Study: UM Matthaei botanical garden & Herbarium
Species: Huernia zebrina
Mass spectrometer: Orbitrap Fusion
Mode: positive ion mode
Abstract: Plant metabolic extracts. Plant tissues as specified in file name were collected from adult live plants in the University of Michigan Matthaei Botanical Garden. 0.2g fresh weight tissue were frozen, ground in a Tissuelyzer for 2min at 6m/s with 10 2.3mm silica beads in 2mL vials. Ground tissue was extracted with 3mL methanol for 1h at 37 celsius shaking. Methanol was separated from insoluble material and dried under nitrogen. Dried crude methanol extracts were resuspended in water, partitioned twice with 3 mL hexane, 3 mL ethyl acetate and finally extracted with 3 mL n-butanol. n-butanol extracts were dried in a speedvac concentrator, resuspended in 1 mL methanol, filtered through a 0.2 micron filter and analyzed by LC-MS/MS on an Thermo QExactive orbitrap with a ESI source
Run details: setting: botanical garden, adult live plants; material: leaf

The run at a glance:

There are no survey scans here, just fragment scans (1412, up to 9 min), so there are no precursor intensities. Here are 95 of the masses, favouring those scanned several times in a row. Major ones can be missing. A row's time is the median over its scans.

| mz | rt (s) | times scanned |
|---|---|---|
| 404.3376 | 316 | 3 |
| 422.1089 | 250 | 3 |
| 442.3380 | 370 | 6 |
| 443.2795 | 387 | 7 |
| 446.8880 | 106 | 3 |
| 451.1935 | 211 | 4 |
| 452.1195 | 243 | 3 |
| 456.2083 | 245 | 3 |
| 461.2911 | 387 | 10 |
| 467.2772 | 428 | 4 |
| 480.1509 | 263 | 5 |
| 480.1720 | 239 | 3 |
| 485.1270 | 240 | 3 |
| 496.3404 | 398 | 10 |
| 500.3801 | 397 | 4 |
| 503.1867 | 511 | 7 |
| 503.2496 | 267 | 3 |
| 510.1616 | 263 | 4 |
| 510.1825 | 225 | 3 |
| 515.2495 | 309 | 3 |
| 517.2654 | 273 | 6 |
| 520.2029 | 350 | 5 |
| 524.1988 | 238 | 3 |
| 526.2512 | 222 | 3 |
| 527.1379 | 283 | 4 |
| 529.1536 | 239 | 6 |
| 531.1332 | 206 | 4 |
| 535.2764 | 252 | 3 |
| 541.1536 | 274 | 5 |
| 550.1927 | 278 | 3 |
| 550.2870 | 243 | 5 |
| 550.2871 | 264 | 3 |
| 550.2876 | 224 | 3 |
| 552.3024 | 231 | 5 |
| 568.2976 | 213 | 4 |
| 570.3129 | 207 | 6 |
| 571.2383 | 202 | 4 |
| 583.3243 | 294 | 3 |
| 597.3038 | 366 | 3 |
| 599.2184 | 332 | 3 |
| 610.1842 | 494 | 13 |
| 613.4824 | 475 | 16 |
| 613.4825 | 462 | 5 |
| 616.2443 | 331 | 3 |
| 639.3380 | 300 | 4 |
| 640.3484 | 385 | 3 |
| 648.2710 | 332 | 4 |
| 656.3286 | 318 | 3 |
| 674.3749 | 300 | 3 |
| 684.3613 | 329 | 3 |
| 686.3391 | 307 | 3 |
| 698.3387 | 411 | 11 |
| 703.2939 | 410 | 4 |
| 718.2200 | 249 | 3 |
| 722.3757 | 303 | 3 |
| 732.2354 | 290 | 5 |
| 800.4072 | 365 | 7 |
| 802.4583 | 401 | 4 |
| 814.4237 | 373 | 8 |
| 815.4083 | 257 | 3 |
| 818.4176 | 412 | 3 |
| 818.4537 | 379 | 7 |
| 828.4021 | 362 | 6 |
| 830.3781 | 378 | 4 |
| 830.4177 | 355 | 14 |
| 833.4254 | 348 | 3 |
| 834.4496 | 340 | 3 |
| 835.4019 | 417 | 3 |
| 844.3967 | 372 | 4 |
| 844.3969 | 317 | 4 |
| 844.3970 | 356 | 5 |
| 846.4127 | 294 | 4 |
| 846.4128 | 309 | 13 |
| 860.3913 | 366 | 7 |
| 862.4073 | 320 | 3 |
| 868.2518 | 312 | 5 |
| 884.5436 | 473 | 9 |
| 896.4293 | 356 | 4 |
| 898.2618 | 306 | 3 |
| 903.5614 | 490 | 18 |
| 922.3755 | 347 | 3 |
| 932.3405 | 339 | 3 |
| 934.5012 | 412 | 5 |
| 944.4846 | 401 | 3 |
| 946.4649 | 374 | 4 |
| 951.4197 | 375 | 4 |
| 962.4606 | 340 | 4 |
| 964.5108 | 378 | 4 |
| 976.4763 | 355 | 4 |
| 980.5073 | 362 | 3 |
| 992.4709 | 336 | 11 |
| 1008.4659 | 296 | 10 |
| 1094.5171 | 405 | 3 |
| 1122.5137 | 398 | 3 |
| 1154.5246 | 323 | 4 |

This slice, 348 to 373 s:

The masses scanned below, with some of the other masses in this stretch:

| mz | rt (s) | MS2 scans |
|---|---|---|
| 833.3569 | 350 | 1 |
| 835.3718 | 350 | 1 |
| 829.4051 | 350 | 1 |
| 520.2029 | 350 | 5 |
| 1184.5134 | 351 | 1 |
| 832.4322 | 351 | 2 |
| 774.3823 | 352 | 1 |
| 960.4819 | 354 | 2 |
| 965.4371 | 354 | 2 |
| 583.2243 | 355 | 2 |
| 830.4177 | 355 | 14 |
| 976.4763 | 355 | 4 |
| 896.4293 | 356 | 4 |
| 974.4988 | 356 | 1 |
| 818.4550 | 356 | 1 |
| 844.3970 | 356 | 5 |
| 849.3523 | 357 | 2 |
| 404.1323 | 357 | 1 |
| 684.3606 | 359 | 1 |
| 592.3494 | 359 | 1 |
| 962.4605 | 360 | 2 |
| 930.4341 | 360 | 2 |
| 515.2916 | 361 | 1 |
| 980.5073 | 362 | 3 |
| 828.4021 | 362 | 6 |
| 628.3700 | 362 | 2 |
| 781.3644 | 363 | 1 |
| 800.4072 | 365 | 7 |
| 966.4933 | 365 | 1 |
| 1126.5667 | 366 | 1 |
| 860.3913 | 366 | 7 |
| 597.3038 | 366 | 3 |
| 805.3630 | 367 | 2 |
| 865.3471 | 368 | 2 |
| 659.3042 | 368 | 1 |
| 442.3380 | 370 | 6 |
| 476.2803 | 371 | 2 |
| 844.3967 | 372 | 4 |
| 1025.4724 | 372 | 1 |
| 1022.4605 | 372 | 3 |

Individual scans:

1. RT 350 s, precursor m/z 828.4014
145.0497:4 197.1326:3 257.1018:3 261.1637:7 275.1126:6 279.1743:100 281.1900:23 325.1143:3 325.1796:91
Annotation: C40H62NO17+; most likely C40H58O17 as [M+NH4]+. No structure assigned. A better scan would help confirm this. Confidence 0.74.
Assigned peaks:
- m/z 325.1796 C21H25O3+
- m/z 281.1900 C20H25O+
- m/z 279.1743 C20H23O+
- m/z 275.1126 C12H19O7+
- m/z 261.1637 C20H21+

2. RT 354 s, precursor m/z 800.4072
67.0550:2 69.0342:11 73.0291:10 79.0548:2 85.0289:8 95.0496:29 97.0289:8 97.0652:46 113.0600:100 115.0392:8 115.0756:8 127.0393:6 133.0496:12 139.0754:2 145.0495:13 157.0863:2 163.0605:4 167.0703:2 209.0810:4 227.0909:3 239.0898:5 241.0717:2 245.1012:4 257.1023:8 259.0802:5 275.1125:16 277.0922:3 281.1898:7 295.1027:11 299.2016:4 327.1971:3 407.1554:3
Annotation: C39H62NO16+; most likely C39H58O16 as [M+NH4]+. No structure assigned. Confidence 1.00. Class: Steroids and steroid derivatives.
Assigned peaks:
- m/z 295.1027 C11H19O9+
- m/z 281.1898 C20H25O+
- m/z 275.1125 C12H19O7+
- m/z 259.0802 C11H15O7+
- m/z 257.1023 C12H17O6+
- m/z 163.0605 C6H11O5+
- m/z 133.0496 C5H9O4+
- m/z 115.0756 C6H11O2+
- m/z 115.0392 C5H7O3+
- m/z 113.0600 C6H9O2+
- m/z 97.0652 C6H9O+
- m/z 97.0289 C5H5O2+
- m/z 95.0496 C6H7O+
- m/z 85.0289 C4H5O2+
- m/z 73.0291 C3H5O2+
- m/z 69.0342 C4H5O+

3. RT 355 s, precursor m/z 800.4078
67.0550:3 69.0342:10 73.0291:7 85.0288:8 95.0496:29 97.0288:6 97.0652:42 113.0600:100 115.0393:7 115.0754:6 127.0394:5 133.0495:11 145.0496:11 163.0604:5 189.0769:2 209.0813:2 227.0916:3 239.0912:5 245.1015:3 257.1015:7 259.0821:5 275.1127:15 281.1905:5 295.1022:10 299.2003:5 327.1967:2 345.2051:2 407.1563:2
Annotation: C39H62NO16+; most likely C39H58O16 as [M+NH4]+. No structure assigned. Confidence 1.00. Class: Steroids and steroid derivatives.
Assigned peaks:
- m/z 299.2003 C20H27O2+
- m/z 295.1022 C11H19O9+
- m/z 281.1905 C20H25O+
- m/z 275.1127 C12H19O7+
- m/z 259.0821 C11H15O7+
- m/z 257.1015 C12H17O6+
- m/z 239.0912 C12H15O5+
- m/z 163.0604 C6H11O5+
- m/z 133.0495 C5H9O4+
- m/z 115.0754 C6H11O2+
- m/z 115.0393 C5H7O3+
- m/z 113.0600 C6H9O2+
- m/z 97.0652 C6H9O+
- m/z 97.0288 C5H5O2+
- m/z 95.0496 C6H7O+
- m/z 85.0288 C4H5O2+
- m/z 73.0291 C3H5O2+
- m/z 69.0342 C4H5O+

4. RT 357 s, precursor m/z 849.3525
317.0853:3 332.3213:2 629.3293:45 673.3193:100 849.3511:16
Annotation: C40H58NaO18+; most likely C40H58O18 as [M+Na]+. No structure assigned. This ion alone may not settle the call. Confidence 0.90.
Assigned peaks:
- m/z 849.3511 C40H58NaO18+ precursor
- m/z 673.3193 C34H50NaO12+
- m/z 629.3293 C33H50NaO10+

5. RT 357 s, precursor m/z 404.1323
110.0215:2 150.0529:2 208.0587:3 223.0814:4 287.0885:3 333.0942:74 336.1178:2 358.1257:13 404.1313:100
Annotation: Neutral losses: CH2O2 to 358.1257. Candidate ion formulas, none certain: C18H23NNaO8+, score 0.42.

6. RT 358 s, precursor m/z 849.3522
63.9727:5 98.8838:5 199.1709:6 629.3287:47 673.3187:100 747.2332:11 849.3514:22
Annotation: C40H58NaO18+; most likely C40H58O18 as [M+Na]+. No structure assigned. This ion alone may not settle the call. Confidence 0.90.
Assigned peaks:
- m/z 849.3514 C40H58NaO18+ precursor
- m/z 673.3187 C34H50NaO12+
- m/z 629.3287 C33H50NaO10+

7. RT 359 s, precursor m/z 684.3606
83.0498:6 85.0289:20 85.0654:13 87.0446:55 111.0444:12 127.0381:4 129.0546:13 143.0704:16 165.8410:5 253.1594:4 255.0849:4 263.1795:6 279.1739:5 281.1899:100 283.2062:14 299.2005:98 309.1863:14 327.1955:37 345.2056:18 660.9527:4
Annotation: Ion formula probably C34H54NO13+. Confidence 0.81.
Assigned peaks:
- m/z 345.2056 C21H29O4+
- m/z 327.1955 C21H27O3+
- m/z 309.1863 C21H25O2+
- m/z 299.2005 C20H27O2+
- m/z 283.2062 C20H27O+
- m/z 281.1899 C20H25O+
- m/z 279.1739 C20H23O+
- m/z 263.1795 C20H23+
- m/z 253.1594 C18H21O+
- m/z 143.0704 C7H11O3+
- m/z 129.0546 C6H9O3+
- m/z 111.0444 C6H7O2+
- m/z 87.0446 C4H7O2+
- m/z 85.0654 C5H9O+
- m/z 85.0289 C4H5O2+
- m/z 83.0498 C5H7O+

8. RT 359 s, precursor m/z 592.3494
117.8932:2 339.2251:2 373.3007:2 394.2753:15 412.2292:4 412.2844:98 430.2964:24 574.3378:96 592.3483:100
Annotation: Ion formula probably C32H50NO9+. Confidence 0.73.
Assigned peaks:
- m/z 592.3483 C32H50NO9+ precursor
- m/z 574.3378 C32H48NO8+ (loss of H2O)
- m/z 430.2964 C26H40NO4+
- m/z 412.2844 C26H38NO3+
- m/z 394.2753 C26H36NO2+

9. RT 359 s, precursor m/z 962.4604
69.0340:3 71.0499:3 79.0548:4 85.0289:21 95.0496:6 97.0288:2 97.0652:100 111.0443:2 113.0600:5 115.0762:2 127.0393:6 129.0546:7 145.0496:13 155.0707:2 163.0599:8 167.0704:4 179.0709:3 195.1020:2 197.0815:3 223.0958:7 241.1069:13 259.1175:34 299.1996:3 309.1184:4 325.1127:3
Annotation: C45H72NO21+; most likely C45H68O21 as [M+NH4]+. No structure assigned. Confidence 0.83.
Assigned peaks:
- m/z 309.1184 C12H21O9+
- m/z 259.1175 C12H19O6+
- m/z 241.1069 C12H17O5+
- m/z 223.0958 C12H15O4+
- m/z 167.0704 C9H11O3+
- m/z 163.0599 C6H11O5+
- m/z 129.0546 C6H9O3+
- m/z 113.0600 C6H9O2+
- m/z 97.0652 C6H9O+
- m/z 95.0496 C6H7O+
- m/z 85.0289 C4H5O2+
- m/z 79.0548 C6H7+

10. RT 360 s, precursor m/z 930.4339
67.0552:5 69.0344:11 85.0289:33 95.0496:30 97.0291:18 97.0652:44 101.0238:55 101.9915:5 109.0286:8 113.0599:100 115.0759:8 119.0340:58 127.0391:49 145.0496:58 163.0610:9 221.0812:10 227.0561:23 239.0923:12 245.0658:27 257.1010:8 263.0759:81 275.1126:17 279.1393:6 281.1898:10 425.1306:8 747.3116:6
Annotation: Ion formula probably C44H68NO20+. Confidence 0.51.
Assigned peaks:
- m/z 747.3116 C34H51O18+
- m/z 425.1306 C16H25O13+
- m/z 281.1898 C20H25O+
- m/z 279.1393 C19H19O2+
- m/z 275.1126 C12H19O7+
- m/z 263.0759 C10H15O8+
- m/z 257.1010 C12H17O6+
- m/z 245.0658 C10H13O7+
- m/z 239.0923 C12H15O5+
- m/z 227.0561 C10H11O6+
- m/z 221.0812 C12H13O4+
- m/z 163.0610 C6H11O5+
- m/z 119.0340 C4H7O4+
- m/z 115.0759 C6H11O2+
- m/z 113.0599 C6H9O2+
- m/z 109.0286 C6H5O2+
- m/z 101.0238 C4H5O3+
- m/z 97.0652 C6H9O+
- m/z 97.0291 C5H5O2+
- m/z 95.0496 C6H7O+
- m/z 85.0289 C4H5O2+
- m/z 69.0344 C4H5O+
- m/z 67.0552 C5H7+

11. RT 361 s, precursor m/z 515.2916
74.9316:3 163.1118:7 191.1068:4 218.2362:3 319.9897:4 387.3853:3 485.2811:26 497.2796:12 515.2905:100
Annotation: Neutral losses: CH2O to 485.2811. Candidate ion formulas, none certain: C32H39N2O4+, score 0.47.

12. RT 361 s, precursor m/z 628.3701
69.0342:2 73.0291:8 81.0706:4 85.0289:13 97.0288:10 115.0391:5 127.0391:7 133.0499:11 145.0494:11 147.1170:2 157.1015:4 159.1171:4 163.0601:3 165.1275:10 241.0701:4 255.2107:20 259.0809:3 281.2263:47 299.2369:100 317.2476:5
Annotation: C32H54NO11+; most likely C32H50O11 as [M+NH4]+. No structure assigned. Confidence 0.95. Class: Steroids and steroid derivatives.
Assigned peaks:
- m/z 317.2476 C21H33O2+
- m/z 299.2369 C21H31O+
- m/z 281.2263 C21H29+
- m/z 255.2107 C19H27+
- m/z 165.1275 C11H17O+
- m/z 133.0499 C5H9O4+
- m/z 115.0391 C5H7O3+
- m/z 97.0288 C5H5O2+
- m/z 85.0289 C4H5O2+
- m/z 81.0706 C6H9+
- m/z 73.0291 C3H5O2+

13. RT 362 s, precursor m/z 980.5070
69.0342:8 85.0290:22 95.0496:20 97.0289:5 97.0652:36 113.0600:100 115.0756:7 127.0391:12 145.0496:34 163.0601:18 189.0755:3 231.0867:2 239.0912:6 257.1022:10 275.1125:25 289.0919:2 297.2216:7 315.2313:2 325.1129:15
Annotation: Ion formula probably C46H78NO21+. Confidence 0.51.
Assigned peaks:
- m/z 325.1129 C12H21O10+
- m/z 297.2216 C21H29O+
- m/z 275.1125 C12H19O7+
- m/z 257.1022 C12H17O6+
- m/z 239.0912 C12H15O5+
- m/z 163.0601 C6H11O5+
- m/z 115.0756 C6H11O2+
- m/z 113.0600 C6H9O2+
- m/z 97.0652 C6H9O+
- m/z 97.0289 C5H5O2+
- m/z 95.0496 C6H7O+
- m/z 85.0290 C4H5O2+
- m/z 69.0342 C4H5O+

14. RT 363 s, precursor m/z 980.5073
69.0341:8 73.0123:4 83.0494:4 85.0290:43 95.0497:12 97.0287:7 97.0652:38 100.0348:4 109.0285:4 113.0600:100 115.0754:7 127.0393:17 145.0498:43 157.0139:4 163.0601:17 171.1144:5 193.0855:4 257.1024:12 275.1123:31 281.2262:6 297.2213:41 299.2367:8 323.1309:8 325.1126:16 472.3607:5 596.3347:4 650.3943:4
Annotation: Ion formula probably C46H78NO21+. Confidence 0.51.
Assigned peaks:
- m/z 650.3943 C28H60NO15+
- m/z 325.1126 C12H21O10+
- m/z 299.2367 C21H31O+
- m/z 297.2213 C21H29O+
- m/z 281.2262 C21H29+
- m/z 275.1123 C12H19O7+
- m/z 257.1024 C12H17O6+
- m/z 193.0855 C11H13O3+
- m/z 163.0601 C6H11O5+
- m/z 157.0139 C6H5O5+
- m/z 115.0754 C6H11O2+
- m/z 113.0600 C6H9O2+
- m/z 97.0652 C6H9O+
- m/z 97.0287 C5H5O2+
- m/z 95.0497 C6H7O+
- m/z 85.0290 C4H5O2+
- m/z 83.0494 C5H7O+
- m/z 69.0341 C4H5O+

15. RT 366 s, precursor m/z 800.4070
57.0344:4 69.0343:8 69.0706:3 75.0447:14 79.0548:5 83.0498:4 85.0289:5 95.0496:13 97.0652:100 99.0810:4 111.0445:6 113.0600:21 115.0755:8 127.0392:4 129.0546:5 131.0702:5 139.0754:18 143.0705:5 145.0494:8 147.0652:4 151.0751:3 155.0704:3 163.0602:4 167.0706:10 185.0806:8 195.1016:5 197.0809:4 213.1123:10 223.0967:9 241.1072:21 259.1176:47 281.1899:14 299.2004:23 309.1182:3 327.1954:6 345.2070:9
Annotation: C39H62NO16+; most likely C39H58O16 as [M+NH4]+. No structure assigned. Confidence 0.99.
Assigned peaks:
- m/z 345.2070 C21H29O4+
- m/z 327.1954 C21H27O3+
- m/z 299.2004 C20H27O2+
- m/z 281.1899 C20H25O+
- m/z 259.1176 C12H19O6+
- m/z 241.1072 C12H17O5+
- m/z 223.0967 C12H15O4+
- m/z 213.1123 C11H17O4+
- m/z 197.0809 C10H13O4+
- m/z 195.1016 C11H15O3+
- m/z 185.0806 C9H13O4+
- m/z 167.0706 C9H11O3+
- m/z 163.0602 C6H11O5+
- m/z 143.0705 C7H11O3+
- m/z 139.0754 C8H11O2+
- m/z 131.0702 C6H11O3+
- m/z 129.0546 C6H9O3+
- m/z 115.0755 C6H11O2+
- m/z 113.0600 C6H9O2+
- m/z 111.0445 C6H7O2+
- m/z 97.0652 C6H9O+
- m/z 95.0496 C6H7O+
- m/z 85.0289 C4H5O2+
- m/z 83.0498 C5H7O+
- m/z 79.0548 C6H7+
- m/z 75.0447 C3H7O2+
- m/z 69.0343 C4H5O+

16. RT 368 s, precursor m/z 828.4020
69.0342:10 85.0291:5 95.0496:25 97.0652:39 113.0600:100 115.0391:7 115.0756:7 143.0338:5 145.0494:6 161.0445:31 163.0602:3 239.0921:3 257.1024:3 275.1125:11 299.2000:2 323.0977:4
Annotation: C40H62NO17+; most likely C40H58O17 as [M+NH4]+. No structure assigned. Confidence 0.96. Class: Steroids and steroid derivatives.
Assigned peaks:
- m/z 275.1125 C12H19O7+
- m/z 161.0445 C6H9O5+
- m/z 143.0338 C6H7O4+
- m/z 115.0756 C6H11O2+
- m/z 115.0391 C5H7O3+
- m/z 113.0600 C6H9O2+
- m/z 97.0652 C6H9O+
- m/z 95.0496 C6H7O+
- m/z 85.0291 C4H5O2+
- m/z 69.0342 C4H5O+

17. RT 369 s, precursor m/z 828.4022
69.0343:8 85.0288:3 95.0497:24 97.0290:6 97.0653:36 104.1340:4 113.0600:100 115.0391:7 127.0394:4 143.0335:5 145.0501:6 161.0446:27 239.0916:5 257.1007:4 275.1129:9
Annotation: C40H62NO17+; most likely C40H58O17 as [M+NH4]+. No structure assigned. Confidence 0.96. Class: Steroids and steroid derivatives.
Assigned peaks:
- m/z 275.1129 C12H19O7+
- m/z 239.0916 C12H15O5+
- m/z 161.0446 C6H9O5+
- m/z 143.0335 C6H7O4+
- m/z 115.0391 C5H7O3+
- m/z 113.0600 C6H9O2+
- m/z 97.0653 C6H9O+
- m/z 97.0290 C5H5O2+
- m/z 95.0497 C6H7O+
- m/z 69.0343 C4H5O+

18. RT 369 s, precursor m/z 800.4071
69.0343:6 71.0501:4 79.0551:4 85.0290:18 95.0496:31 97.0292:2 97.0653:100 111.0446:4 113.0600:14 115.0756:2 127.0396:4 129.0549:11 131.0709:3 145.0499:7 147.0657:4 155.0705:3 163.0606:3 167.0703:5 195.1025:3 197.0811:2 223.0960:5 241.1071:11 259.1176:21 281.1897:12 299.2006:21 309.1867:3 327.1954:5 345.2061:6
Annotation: C39H62NO16+; most likely C39H58O16 as [M+NH4]+. No structure assigned. Confidence 0.99.
Assigned peaks:
- m/z 345.2061 C21H29O4+
- m/z 327.1954 C21H27O3+
- m/z 299.2006 C20H27O2+
- m/z 281.1897 C20H25O+
- m/z 259.1176 C12H19O6+
- m/z 241.1071 C12H17O5+
- m/z 223.0960 C12H15O4+
- m/z 167.0703 C9H11O3+
- m/z 147.0657 C6H11O4+
- m/z 129.0549 C6H9O3+
- m/z 113.0600 C6H9O2+
- m/z 111.0446 C6H7O2+
- m/z 97.0653 C6H9O+
- m/z 95.0496 C6H7O+
- m/z 85.0290 C4H5O2+
- m/z 69.0343 C4H5O+

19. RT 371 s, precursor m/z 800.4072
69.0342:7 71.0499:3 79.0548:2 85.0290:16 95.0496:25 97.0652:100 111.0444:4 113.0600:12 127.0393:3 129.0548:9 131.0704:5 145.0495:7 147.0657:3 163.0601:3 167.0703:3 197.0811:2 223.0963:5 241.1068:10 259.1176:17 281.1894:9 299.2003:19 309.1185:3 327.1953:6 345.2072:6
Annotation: C39H62NO16+; most likely C39H58O16 as [M+NH4]+. No structure assigned. Confidence 0.99.
Assigned peaks:
- m/z 345.2072 C21H29O4+
- m/z 327.1953 C21H27O3+
- m/z 299.2003 C20H27O2+
- m/z 281.1894 C20H25O+
- m/z 259.1176 C12H19O6+
- m/z 241.1068 C12H17O5+
- m/z 223.0963 C12H15O4+
- m/z 131.0704 C6H11O3+
- m/z 129.0548 C6H9O3+
- m/z 113.0600 C6H9O2+
- m/z 111.0444 C6H7O2+
- m/z 97.0652 C6H9O+
- m/z 95.0496 C6H7O+
- m/z 85.0290 C4H5O2+
- m/z 69.0342 C4H5O+

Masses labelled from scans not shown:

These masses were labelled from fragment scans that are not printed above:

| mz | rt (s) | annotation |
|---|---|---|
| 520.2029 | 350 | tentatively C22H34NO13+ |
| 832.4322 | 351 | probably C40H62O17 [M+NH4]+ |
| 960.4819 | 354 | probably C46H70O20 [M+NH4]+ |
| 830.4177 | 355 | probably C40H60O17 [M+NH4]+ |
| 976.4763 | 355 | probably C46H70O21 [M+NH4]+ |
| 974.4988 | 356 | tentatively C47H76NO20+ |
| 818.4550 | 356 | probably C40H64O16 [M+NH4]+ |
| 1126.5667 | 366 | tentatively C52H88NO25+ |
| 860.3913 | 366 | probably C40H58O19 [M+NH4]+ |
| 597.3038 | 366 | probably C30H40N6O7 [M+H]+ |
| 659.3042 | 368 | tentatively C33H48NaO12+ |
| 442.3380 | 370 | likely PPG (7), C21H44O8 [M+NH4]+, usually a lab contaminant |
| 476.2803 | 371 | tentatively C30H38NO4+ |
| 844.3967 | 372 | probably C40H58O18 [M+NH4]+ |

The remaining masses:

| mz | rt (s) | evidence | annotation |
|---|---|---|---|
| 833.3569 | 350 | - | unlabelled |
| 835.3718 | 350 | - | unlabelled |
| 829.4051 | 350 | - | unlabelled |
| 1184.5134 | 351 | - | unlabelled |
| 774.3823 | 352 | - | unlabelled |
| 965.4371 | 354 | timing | probably [M+Na]+ of the molecule that gives 960.4819 (C46H70O20) |
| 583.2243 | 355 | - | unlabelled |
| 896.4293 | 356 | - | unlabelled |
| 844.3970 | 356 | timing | probably [M+NH4]+ of the molecule that gives 849.3523 (C40H58O18) |
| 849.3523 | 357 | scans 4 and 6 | probably C40H58O18 [M+Na]+ |
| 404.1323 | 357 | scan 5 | unlabelled |
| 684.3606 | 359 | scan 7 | tentatively C34H54NO13+ |
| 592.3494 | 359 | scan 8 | tentatively C32H50NO9+ |
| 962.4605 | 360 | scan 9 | probably C45H68O21 [M+NH4]+ |
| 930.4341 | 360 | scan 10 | tentatively C44H68NO20+ |
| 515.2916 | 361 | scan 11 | unlabelled |
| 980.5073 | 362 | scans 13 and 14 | tentatively C46H78NO21+ |
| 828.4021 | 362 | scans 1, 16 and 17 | probably C40H58O17 [M+NH4]+ |
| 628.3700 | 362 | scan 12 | probably C32H50O11 [M+NH4]+ |
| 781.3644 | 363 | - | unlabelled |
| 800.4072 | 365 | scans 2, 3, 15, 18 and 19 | probably C39H58O16 [M+NH4]+ |
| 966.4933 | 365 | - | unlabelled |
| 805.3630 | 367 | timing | probably [M+Na]+ of the molecule that gives 800.4072 (C39H58O16) |
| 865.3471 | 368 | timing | probably [M+Na]+ of the molecule that gives 860.3913 (C40H58O19) |
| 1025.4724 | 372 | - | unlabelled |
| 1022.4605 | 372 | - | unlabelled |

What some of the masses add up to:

- At 354 s, 2 masses probably come from one molecule, C46H70O20: 960.4819 [M+NH4]+ and 965.4371 [M+Na]+.
- At 357 s, 2 masses probably come from one molecule, C40H58O18: 849.3523 [M+Na]+ and 844.3970 [M+NH4]+.
- At 365 s, 2 masses probably come from one molecule, C39H58O16: 800.4072 [M+NH4]+ and 805.3630 [M+Na]+.
- At 366 s, 2 masses probably come from one molecule, C40H58O19: 860.3913 [M+NH4]+ and 865.3471 [M+Na]+.